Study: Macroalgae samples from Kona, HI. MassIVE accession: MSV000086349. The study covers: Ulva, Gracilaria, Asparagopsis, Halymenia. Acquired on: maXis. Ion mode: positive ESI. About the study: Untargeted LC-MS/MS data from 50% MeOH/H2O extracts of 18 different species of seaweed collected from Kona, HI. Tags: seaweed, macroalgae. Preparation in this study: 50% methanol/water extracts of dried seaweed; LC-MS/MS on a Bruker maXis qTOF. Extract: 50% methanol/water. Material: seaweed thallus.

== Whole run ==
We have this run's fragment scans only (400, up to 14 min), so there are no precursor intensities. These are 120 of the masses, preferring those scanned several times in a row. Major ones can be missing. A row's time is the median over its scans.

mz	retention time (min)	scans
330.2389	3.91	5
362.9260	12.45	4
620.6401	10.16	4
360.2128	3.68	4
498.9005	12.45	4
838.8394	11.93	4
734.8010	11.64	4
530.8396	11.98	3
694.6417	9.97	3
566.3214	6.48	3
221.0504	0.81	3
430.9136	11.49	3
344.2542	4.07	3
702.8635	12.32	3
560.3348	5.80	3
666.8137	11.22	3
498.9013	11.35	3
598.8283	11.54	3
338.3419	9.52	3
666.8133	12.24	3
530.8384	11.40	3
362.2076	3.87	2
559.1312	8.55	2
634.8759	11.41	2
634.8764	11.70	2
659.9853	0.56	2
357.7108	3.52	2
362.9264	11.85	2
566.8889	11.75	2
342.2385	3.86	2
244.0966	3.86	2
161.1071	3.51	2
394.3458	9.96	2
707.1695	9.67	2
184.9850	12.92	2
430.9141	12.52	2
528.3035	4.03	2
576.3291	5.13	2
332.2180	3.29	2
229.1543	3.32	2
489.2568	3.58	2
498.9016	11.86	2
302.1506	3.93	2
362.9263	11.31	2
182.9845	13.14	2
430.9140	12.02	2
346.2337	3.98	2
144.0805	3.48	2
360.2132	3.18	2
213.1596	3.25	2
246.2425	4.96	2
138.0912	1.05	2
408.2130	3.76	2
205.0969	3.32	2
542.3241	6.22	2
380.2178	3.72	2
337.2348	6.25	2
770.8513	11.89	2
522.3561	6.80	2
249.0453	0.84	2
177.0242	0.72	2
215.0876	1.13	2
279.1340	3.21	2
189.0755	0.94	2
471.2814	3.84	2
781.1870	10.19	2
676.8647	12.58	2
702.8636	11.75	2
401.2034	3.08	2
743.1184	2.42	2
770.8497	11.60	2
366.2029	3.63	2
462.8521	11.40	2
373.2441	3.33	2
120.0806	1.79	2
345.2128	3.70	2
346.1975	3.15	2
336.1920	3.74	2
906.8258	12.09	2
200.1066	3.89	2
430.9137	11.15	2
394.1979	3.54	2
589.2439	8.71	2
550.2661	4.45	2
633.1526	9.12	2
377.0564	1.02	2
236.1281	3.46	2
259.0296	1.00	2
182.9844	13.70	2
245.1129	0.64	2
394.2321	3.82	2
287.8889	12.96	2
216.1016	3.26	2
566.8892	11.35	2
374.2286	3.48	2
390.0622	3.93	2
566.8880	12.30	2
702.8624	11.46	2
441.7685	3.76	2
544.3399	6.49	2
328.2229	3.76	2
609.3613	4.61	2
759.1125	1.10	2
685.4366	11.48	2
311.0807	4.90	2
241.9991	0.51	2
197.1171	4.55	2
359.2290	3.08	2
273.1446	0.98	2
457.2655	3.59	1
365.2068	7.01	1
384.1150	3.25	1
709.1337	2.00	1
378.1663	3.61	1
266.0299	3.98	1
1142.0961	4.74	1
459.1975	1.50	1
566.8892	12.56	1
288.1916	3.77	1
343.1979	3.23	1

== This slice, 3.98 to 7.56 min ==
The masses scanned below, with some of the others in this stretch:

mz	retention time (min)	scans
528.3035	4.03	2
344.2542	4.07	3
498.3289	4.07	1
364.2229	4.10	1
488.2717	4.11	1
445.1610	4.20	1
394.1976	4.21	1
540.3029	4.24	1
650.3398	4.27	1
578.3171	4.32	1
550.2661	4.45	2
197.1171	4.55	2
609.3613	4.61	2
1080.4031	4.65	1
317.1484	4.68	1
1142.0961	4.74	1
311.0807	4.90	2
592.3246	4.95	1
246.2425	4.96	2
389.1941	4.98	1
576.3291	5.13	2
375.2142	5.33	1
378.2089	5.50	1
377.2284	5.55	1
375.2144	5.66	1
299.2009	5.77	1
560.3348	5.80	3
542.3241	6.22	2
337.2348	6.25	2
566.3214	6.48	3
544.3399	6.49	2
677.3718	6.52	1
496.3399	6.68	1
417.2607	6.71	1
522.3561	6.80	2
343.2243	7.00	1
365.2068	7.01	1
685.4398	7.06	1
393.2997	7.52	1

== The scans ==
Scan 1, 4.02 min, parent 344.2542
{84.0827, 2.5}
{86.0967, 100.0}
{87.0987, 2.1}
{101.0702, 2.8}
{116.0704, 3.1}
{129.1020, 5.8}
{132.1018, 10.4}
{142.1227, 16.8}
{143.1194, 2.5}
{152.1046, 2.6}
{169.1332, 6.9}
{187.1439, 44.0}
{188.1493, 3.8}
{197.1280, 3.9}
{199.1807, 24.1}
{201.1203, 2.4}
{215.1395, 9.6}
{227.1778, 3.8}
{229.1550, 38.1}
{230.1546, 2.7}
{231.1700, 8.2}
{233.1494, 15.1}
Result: Likely formula C17H33N3O4 ([M+H]+, ion C17H34N3O4+).
Peak formulas, by exact mass: m/z 233.1494 C10H21N2O4+ (C7H13N lost) | m/z 231.1700 C11H23N2O3+ (C6H11NO lost) | m/z 229.1550 C11H21N2O3+ (C6H13NO lost) | m/z 215.1395 C10H19N2O3+ (C7H15NO lost) | m/z 199.1807 C11H23N2O+ (C6H11NO3 lost) | m/z 187.1439 C9H19N2O2+ (C8H15NO2 lost) | m/z 169.1332 C9H17N2O+ (C8H17NO3 lost) | m/z 142.1227 C8H16NO+ | m/z 132.1018 C6H14NO2+ | m/z 129.1020 C6H13N2O+ | m/z 86.0967 C5H12N+

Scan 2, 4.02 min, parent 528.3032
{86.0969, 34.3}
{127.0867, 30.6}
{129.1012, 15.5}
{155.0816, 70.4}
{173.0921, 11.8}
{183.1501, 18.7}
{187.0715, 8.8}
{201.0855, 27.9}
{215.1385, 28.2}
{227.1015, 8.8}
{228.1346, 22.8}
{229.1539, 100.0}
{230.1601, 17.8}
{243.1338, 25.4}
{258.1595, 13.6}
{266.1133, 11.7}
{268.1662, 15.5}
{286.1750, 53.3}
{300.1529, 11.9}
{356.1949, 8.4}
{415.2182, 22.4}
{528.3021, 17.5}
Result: Tentative composition C24H42N5O8+.
Peak formulas, by exact mass: m/z 528.3021 precursor | m/z 415.2182 C18H31N4O7+ (C6H11NO lost) | m/z 286.1750 C13H24N3O4+ | m/z 268.1662 C13H22N3O3+ | m/z 266.1133 C12H16N3O4+ | m/z 258.1595 C15H20N3O+ | m/z 243.1338 C11H19N2O4+ | m/z 229.1539 C11H21N2O3+ | m/z 228.1346 C10H18N3O3+ | m/z 215.1385 C10H19N2O3+ | m/z 201.0855 C6H11N5O3+• | m/z 187.0715 C7H11N2O4+ | m/z 173.0921 C7H13N2O3+ | m/z 155.0816 C7H11N2O2+ | m/z 127.0867 C6H11N2O+ | m/z 86.0969 C5H12N+

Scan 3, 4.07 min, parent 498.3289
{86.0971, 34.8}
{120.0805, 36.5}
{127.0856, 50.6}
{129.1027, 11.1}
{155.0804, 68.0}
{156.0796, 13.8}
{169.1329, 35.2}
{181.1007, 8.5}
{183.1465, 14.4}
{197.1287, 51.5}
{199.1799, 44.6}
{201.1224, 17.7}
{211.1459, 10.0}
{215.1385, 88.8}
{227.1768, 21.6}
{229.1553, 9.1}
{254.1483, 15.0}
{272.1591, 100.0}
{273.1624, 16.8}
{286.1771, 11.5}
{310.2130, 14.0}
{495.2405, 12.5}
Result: Likely formula C24H43N5O6 ([M+H]+, ion C24H44N5O6+).
Peak formulas, by exact mass: m/z 310.2130 C16H28N3O3+ (C8H16N2O3 lost) | m/z 229.1553 C11H21N2O3+ | m/z 215.1385 C10H19N2O3+ | m/z 201.1224 C9H17N2O3+ | m/z 199.1799 C11H23N2O+ | m/z 197.1287 C10H17N2O2+ | m/z 181.1007 C14H13+ | m/z 169.1329 C9H17N2O+ | m/z 129.1027 C6H13N2O+ | m/z 127.0856 C6H11N2O+ | m/z 120.0805 C8H10N+ | m/z 86.0971 C5H12N+

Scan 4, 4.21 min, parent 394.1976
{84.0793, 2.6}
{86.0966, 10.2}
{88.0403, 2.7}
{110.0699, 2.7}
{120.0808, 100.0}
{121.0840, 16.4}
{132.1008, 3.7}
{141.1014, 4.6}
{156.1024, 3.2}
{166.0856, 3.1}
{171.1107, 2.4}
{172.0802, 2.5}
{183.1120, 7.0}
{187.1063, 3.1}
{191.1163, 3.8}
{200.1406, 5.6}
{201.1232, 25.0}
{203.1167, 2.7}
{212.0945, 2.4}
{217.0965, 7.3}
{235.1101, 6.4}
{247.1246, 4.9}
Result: Likely formula C19H27N3O6 ([M+H]+, ion C19H28N3O6+).
Ranked candidates for C19H27N3O6 [M+H]+: 19% Phe-Asp-Ile, CCC(C)C(NC(=O)C(CC(=O)O)NC(=O)C(N)Cc1ccccc1)C(=O)O | 13% Phe-Asp-Leu, CC(C)CC(NC(=O)C(CC(=O)O)NC(=O)C(N)Cc1ccccc1)C(=O)O | 68% other
Peak formulas, by exact mass: m/z 217.0965 C12H13N2O2+ (C7H15NO4 lost) | m/z 201.1232 C9H17N2O3+ (C10H11NO3 lost) | m/z 183.1120 C9H15N2O2+ | m/z 141.1014 C7H13N2O+ | m/z 120.0808 C8H10N+ | m/z 86.0966 C5H12N+

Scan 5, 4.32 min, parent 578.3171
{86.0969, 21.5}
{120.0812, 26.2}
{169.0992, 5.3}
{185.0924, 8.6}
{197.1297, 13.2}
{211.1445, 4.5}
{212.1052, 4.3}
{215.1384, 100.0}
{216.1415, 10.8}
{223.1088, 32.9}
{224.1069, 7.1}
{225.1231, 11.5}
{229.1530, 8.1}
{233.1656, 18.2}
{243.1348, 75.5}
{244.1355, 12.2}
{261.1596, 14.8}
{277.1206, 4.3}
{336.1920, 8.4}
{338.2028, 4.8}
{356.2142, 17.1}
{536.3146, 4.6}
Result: Tentative composition C28H44N5O8+.
Ranked candidates for C28H43N5O8 [M+H]+: 9% CCC(C)C(N)C(=O)NC(CCC(=O)O)C(=O)NC(Cc1ccccc1)C(=O)NC(CC(C)C)C(=O)NCC(=O)O | 3% CCC(C)C(NC(=O)CNC(=O)C(Cc1ccccc1)NC(=O)C(CCC(=O)O)NC(=O)C(N)CC(C)C)C(=O)O (in silico) | 88% other
Peak formulas, by exact mass: m/z 356.2142 C12H30N5O7+ | m/z 338.2028 C12H28N5O6+ | m/z 336.1920 C17H26N3O4+ | m/z 261.1596 C15H21N2O2+ | m/z 243.1348 C11H19N2O4+ | m/z 233.1656 C14H21N2O+ | m/z 225.1231 C11H17N2O3+ | m/z 224.1069 C15H14NO+ | m/z 215.1384 C10H19N2O3+ | m/z 211.1445 C11H19N2O2+ | m/z 185.0924 C8H13N2O3+ | m/z 120.0812 C8H10N+ | m/z 86.0969 C5H12N+

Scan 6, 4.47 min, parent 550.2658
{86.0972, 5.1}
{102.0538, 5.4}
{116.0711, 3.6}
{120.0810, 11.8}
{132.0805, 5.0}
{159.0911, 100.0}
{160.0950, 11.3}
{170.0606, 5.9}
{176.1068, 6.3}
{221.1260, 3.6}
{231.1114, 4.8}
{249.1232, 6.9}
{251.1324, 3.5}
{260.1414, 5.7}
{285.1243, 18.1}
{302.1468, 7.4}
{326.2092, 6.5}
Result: Likely formula C29H35N5O6 ([M+H]+, ion C29H36N5O6+).
Ranked candidates for C29H35N5O6 [M+H]+: 14% CC(O)C(NC(=O)C(N)Cc1ccccc1)C(=O)NC(Cc1c[nH]c2ccccc12)C(=O)N1CCCC1C(=O)O (in silico) | 86% other
Peak formulas, by exact mass: m/z 285.1243 C16H17N2O3+ | m/z 249.1232 C13H17N2O3+ | m/z 176.1068 C11H14NO+ | m/z 170.0606 C11H8NO+ | m/z 159.0911 C10H11N2+ | m/z 132.0805 C9H10N+ | m/z 120.0810 C8H10N+ | m/z 86.0972 C5H12N+

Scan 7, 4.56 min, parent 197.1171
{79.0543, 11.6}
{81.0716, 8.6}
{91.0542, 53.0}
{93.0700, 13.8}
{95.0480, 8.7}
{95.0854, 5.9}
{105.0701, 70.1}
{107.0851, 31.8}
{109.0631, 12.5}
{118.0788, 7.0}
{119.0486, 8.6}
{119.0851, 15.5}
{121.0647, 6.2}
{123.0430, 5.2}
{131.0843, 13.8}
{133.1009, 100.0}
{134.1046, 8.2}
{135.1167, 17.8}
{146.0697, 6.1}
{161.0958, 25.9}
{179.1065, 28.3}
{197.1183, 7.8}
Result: Putatively Loliolide (C11H16O3, [M+H]+): CC1(C)CC(O)CC2(C)OC(=O)C=C12 Regioisomers cannot be ruled out by MS2.
Peak formulas, by exact mass: m/z 197.1183 precursor | m/z 179.1065 C11H15O2+ (H2O lost) | m/z 161.0958 C11H13O+ (2 H2O lost) | m/z 135.1167 C10H15+ (CH2O3 lost) | m/z 133.1009 C10H13+ (CH2O2 + H2O lost) | m/z 123.0430 C7H7O2+ (C4H10O lost) | m/z 121.0647 C8H9O+ (C3H8O2 lost) | m/z 119.0851 C9H11+ (C2H6O3 lost) | m/z 107.0851 C8H11+ (C3H6O3 lost) | m/z 105.0701 C8H9+ (C3H8O3 lost) | m/z 95.0854 C7H11+ (C4H6O3 lost) | m/z 93.0700 C7H9+ (C4H8O3 lost) | m/z 91.0542 C7H7+ (C4H10O3 lost) | m/z 79.0543 C6H7+ (C5H10O3 lost)

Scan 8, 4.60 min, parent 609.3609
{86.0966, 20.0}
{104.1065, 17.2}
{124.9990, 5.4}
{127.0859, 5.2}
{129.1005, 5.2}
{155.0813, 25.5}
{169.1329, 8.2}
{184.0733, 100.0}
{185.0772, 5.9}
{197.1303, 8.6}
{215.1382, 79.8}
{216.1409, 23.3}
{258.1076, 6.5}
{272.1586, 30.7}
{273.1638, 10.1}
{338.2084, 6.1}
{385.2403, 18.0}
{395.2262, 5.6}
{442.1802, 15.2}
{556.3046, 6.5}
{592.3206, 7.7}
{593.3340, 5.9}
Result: Low-mass fragments fit 155.0813 C7H11N2O2+, 104.1065 C5H14NO+, 86.0966 C5H12N+. Commonly read as 104.1065 (choline), though other structures fit. No formula scored well. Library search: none.

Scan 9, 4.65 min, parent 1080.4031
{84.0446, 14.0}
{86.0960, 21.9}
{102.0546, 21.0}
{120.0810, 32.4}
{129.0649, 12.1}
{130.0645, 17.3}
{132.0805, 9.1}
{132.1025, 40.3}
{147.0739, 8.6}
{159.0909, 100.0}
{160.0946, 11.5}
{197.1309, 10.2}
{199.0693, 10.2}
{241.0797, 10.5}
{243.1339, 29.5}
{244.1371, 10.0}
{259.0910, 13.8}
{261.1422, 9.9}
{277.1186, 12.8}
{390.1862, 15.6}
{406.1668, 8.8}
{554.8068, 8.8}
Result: Low-mass fragments fit 159.0909 C10H11N2+, 132.1025 C6H14NO2+, 132.0805 C9H10N+, 130.0645 C9H8N+, 120.0810 C8H10N+, 102.0546 C4H8NO2+, 86.0960 C5H12N+, 84.0446 C4H6NO+. Commonly read as 159.0909 (tryptophan immonium), 130.0645 (indole methylene), 120.0810 (phenylalanine immonium), though other structures fit. No formula scored well. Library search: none.

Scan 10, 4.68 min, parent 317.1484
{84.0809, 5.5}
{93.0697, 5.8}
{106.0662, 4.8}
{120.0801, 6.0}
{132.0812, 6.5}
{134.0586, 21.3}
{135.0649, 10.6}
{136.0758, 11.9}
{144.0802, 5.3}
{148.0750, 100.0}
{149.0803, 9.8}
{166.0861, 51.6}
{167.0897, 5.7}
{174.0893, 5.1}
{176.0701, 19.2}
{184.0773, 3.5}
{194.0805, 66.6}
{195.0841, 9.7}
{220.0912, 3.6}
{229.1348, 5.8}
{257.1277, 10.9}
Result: Likely formula C17H20N2O4 ([M+H]+, ion C17H21N2O4+).
Ranked candidates for C17H20N2O4 [M+H]+: 13% Cc1c(C=O)[nH]c(Cc2[nH]c(C=O)c(C)c2CCC(=O)O)c1C (in silico) | 3% Cc1c(C=O)[nH]c(Cc2[nH]c(C=O)c(CCC(=O)O)c2C)c1C (in silico) | 84% other
Peak formulas, by exact mass: m/z 257.1277 C15H17N2O2+ (C2H4O2 lost) | m/z 194.0805 C10H12NO3+ (C7H9NO lost) | m/z 176.0701 C10H10NO2+ (C7H11NO2 lost) | m/z 166.0861 C9H12NO2+ (C8H9NO2 lost) | m/z 148.0750 C9H10NO+ (C8H11NO3 lost) | m/z 144.0802 C10H10N+ (C7H11NO4 lost) | m/z 136.0758 C8H10NO+ (C9H11NO3 lost) | m/z 132.0812 C9H10N+ (C8H11NO4 lost) | m/z 120.0801 C8H10N+ (C9H11NO4 lost) | m/z 93.0697 C7H9+ | m/z 84.0809 C5H10N+

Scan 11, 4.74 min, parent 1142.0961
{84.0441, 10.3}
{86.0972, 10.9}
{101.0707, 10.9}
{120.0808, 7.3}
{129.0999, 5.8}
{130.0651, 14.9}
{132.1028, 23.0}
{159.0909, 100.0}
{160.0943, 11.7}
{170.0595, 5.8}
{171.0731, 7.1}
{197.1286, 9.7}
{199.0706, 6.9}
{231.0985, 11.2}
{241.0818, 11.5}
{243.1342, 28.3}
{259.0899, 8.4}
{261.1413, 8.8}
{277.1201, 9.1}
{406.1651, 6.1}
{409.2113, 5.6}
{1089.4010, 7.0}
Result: Low-mass fragments fit 130.0651 C9H8N+, 120.0808 C8H10N+, 101.0707 C4H9N2O+, 84.0441 C4H6NO+. No formula scored well. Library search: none.

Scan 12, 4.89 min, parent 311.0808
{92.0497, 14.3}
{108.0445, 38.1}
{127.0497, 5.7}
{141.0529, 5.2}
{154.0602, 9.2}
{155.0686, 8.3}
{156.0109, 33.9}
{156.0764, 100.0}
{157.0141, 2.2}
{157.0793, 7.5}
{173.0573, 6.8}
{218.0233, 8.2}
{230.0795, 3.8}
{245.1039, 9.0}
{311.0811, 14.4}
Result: [M+H]+ of C12H14N4O4S, probably Sulfadimethoxine, COc1cc(NS(=O)(=O)c2ccc(N)cc2)nc(OC)n1.
Ranked candidates for C12H14N4O4S [M+H]+: 79% Sulfadimethoxine, COc1cc(NS(=O)(=O)c2ccc(N)cc2)nc(OC)n1 | 9% sulphamoprine, COc1cc(OC)nc(NS(=O)(=O)c2ccc(N)cc2)n1 | 5% Sulfadoxine, COc1ncnc(NS(=O)(=O)c2ccc(N)cc2)c1OC | 7% other
Peak formulas, by exact mass: m/z 311.0811 precursor | m/z 245.1039 C12H13N4O2+ (H2O2S lost) | m/z 218.0233 C6H8N3O4S+ (*S(=O)(=O)Nc1cc(OC)nc(OC)n1) | m/z 156.0764 C6H10N3O2+ (*Nc1cc(OC)nc(OC)n1) | m/z 156.0109 C6H6NO2S+ (*S(=O)(=O)c1ccc(N)cc1) | m/z 154.0602 C6H8N3O2+ (*Nc1cc(OC)nc(OC)n1) | m/z 127.0497 C5H7N2O2+ (C7H8N2O2S lost) | m/z 108.0445 C6H6NO+ | m/z 92.0497 C6H6N+ (*c1ccc(N)cc1)

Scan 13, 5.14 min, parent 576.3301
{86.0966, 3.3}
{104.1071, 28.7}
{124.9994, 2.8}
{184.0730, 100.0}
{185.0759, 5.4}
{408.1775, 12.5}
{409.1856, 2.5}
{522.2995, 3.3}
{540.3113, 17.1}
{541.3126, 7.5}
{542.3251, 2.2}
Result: Likely formula C28H50NO9P ([M+H]+, ion C28H51NO9P+). Class: Glycerophospholipids.
Peak formulas, by exact mass: m/z 408.1775 C17H31NO8P+ (C11H20O lost) | m/z 184.0730 C5H15NO4P+ | m/z 104.1071 C5H14NO+

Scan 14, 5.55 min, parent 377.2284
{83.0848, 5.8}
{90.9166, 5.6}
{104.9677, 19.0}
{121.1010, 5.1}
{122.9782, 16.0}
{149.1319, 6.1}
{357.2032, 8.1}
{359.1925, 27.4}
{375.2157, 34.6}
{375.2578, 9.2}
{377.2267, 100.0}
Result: Low-mass fragments fit 149.1319 C11H17+, 121.1010 C9H13+, 83.0848 C6H11+. No formula scored well. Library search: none.

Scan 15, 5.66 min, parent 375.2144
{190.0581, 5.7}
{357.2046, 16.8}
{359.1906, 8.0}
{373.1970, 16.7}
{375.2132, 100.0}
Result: Likely formula C20H32O5 ([M+Na]+, ion C20H32NaO5+).

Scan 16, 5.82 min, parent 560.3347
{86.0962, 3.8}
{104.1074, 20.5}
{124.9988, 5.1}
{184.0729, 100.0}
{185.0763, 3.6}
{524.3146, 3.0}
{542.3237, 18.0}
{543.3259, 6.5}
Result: Likely formula C28H50NO8P ([M+H]+, ion C28H51NO8P+). Class: Glycerophospholipids.
Peak formulas, by exact mass: m/z 542.3237 C28H49NO7P+ (H2O lost) | m/z 184.0729 C5H15NO4P+ | m/z 124.9988 C2H6O4P+ | m/z 104.1074 C5H14NO+

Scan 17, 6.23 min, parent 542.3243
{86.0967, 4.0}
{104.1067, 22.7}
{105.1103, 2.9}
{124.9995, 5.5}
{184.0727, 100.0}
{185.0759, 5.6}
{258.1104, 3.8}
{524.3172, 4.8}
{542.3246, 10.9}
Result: [M+H]+ of LPC 20:5, C28H48NO7P (rule-based lipid annotation).
Peak formulas, by exact mass: m/z 542.3246 precursor | m/z 184.0727 C5H15NO4P+ | m/z 124.9995 C2H6O4P+ | m/z 104.1067 C5H14NO+

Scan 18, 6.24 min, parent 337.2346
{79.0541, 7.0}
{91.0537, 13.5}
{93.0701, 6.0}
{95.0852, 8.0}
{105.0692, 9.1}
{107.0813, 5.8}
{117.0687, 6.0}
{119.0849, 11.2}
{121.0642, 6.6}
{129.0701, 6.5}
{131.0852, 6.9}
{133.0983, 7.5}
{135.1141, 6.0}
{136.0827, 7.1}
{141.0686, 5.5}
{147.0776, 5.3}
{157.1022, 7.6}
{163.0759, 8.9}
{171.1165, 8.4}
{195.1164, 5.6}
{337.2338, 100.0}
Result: Tentative composition C18H34NaO4+.
Peak formulas, by exact mass: m/z 337.2338 precursor | m/z 171.1165 C13H15+ | m/z 147.0776 C8H12NaO+ (C10H22O3 lost) | m/z 131.0852 C10H11+ | m/z 129.0701 C10H9+ | m/z 121.0642 C8H9O+ | m/z 119.0849 C9H11+ | m/z 105.0692 C8H9+ | m/z 95.0852 C7H11+ | m/z 93.0701 C7H9+ | m/z 91.0537 C7H7+ | m/z 79.0541 C6H7+

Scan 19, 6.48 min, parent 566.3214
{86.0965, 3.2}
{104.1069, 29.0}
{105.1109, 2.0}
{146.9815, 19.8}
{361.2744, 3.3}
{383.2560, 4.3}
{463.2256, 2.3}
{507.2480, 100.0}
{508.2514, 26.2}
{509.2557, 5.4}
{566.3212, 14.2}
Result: Likely the lipid LPC 20:4 (C28H50NO7P, [M+Na]+).
Peak formulas, by exact mass: m/z 566.3212 precursor | m/z 507.2480 C25H41NaO7P+ (C3H9N lost) | m/z 146.9815 C2H5NaO4P+ | m/z 104.1069 C5H14NO+

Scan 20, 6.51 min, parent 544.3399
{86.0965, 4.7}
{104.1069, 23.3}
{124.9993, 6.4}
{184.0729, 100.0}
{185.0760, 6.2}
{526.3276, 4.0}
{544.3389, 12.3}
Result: Elutes with scan 19, and the two masses fit one molecule, C28H50NO7P, as [M+Na]+ there and [M+H]+ here. Lipid: LPC 20:4 (C28H50NO7P, [M+H]+).
Peak formulas, by exact mass: m/z 544.3389 precursor | m/z 526.3276 C28H49NO6P+ (H2O lost) | m/z 184.0729 C5H15NO4P+ | m/z 124.9993 C2H6O4P+ | m/z 104.1069 C5H14NO+ | m/z 86.0965 C5H12N+

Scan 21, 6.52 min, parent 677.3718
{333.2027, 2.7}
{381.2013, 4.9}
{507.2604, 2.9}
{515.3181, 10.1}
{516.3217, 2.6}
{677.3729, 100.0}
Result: Tentative composition C31H58NaO14+.
Peak formulas, by exact mass: m/z 677.3729 precursor | m/z 515.3181 C25H48NaO9+ (C6H10O5 lost) | m/z 333.2027 C18H30NaO4+

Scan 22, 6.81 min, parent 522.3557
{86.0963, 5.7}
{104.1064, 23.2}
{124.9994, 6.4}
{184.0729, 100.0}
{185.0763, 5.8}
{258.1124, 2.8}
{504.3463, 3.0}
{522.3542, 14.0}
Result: Lipid: LPC 18:1 (C26H52NO7P, [M+H]+).
Peak formulas, by exact mass: m/z 522.3542 precursor | m/z 184.0729 C5H15NO4P+ | m/z 124.9994 C2H6O4P+ | m/z 104.1064 C5H14NO+ | m/z 86.0963 C5H12N+

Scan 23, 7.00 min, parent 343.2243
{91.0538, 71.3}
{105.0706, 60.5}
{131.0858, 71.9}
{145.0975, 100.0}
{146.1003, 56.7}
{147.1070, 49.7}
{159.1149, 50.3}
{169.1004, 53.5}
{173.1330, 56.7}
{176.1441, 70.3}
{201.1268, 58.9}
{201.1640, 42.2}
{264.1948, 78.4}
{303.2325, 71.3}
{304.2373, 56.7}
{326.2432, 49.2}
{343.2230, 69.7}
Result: Likely formula C20H32O3 ([M+Na]+, ion C20H32NaO3+).
Peak formulas, by exact mass: m/z 343.2230 precursor | m/z 303.2325 C20H31O2+ (HNaO lost) | m/z 201.1640 C15H21+ (C5H11NaO3 lost) | m/z 201.1268 C14H17O+ | m/z 173.1330 C13H17+ (C7H15NaO3 lost) | m/z 169.1004 C13H13+ | m/z 131.0858 C10H11+ | m/z 105.0706 C8H9+ | m/z 91.0538 C7H7+

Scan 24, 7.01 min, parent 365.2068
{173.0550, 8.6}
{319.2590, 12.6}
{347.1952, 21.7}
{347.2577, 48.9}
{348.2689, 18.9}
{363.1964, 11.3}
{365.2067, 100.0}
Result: Comes out with scan 23, and the two masses fit one molecule, C20H32O3, as [M+Na]+ there and [M+2Na-H]+ here. From this scan alone: Neutral losses: H2O to 347.1952. Low-mass fragments fit 173.0550 C6H9N2O4+. No formula scored well. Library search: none.

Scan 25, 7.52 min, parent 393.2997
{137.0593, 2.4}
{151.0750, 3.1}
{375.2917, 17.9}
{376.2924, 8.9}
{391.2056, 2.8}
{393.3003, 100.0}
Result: Ion formula C24H41O4+; adduct and structure open.

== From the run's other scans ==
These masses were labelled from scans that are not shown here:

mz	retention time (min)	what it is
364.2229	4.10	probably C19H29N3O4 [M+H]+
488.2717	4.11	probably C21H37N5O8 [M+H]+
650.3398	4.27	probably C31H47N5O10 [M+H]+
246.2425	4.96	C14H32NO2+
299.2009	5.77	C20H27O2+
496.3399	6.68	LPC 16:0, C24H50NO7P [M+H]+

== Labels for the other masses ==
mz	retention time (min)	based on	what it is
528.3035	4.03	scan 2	tentatively C24H42N5O8+
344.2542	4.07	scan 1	probably C17H33N3O4 [M+H]+
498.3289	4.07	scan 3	probably C24H43N5O6 [M+H]+
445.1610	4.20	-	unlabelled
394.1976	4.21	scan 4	probably C19H27N3O6 [M+H]+
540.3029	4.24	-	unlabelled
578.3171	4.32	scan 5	tentatively C28H44N5O8+
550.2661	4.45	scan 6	probably C29H35N5O6 [M+H]+
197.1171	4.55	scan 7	putatively Loliolide, C11H16O3 [M+H]+
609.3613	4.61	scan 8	unlabelled
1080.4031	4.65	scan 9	unlabelled
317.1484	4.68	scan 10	probably C17H20N2O4 [M+H]+
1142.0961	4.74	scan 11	unlabelled
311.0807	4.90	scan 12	likely Sulfadimethoxine, C12H14N4O4S [M+H]+, often an added standard
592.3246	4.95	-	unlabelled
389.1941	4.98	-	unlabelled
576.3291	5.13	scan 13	probably C28H50NO9P [M+H]+
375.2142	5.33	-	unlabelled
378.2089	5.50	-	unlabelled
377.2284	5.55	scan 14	unlabelled
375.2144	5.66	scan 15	probably C20H32O5 [M+Na]+
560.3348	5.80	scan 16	probably C28H50NO8P [M+H]+
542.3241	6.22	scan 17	LPC 20:5, C28H48NO7P [M+H]+
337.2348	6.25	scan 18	tentatively C18H34NaO4+
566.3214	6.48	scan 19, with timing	probably [M+Na]+ of the molecule that gives 544.3399 (LPC 20:4)
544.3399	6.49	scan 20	LPC 20:4, C28H50NO7P [M+H]+
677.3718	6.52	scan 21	tentatively C31H58NaO14+
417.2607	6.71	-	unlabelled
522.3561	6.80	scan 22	LPC 18:1, C26H52NO7P [M+H]+
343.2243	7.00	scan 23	probably C20H32O3 [M+Na]+
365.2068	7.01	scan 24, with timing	probably [M+2Na-H]+ of the molecule that gives 343.2243 (C20H32O3)
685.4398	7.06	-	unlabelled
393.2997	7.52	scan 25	probably C24H41O4+

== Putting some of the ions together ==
- At 6.49 min, 2 masses probably come from one molecule, LPC 20:4 (C28H50NO7P): 544.3399 [M+H]+ and 566.3214 [M+Na]+.
- At 7.00 min, 2 masses probably come from one molecule, C20H32O3: 343.2243 [M+Na]+ and 365.2068 [M+2Na-H]+.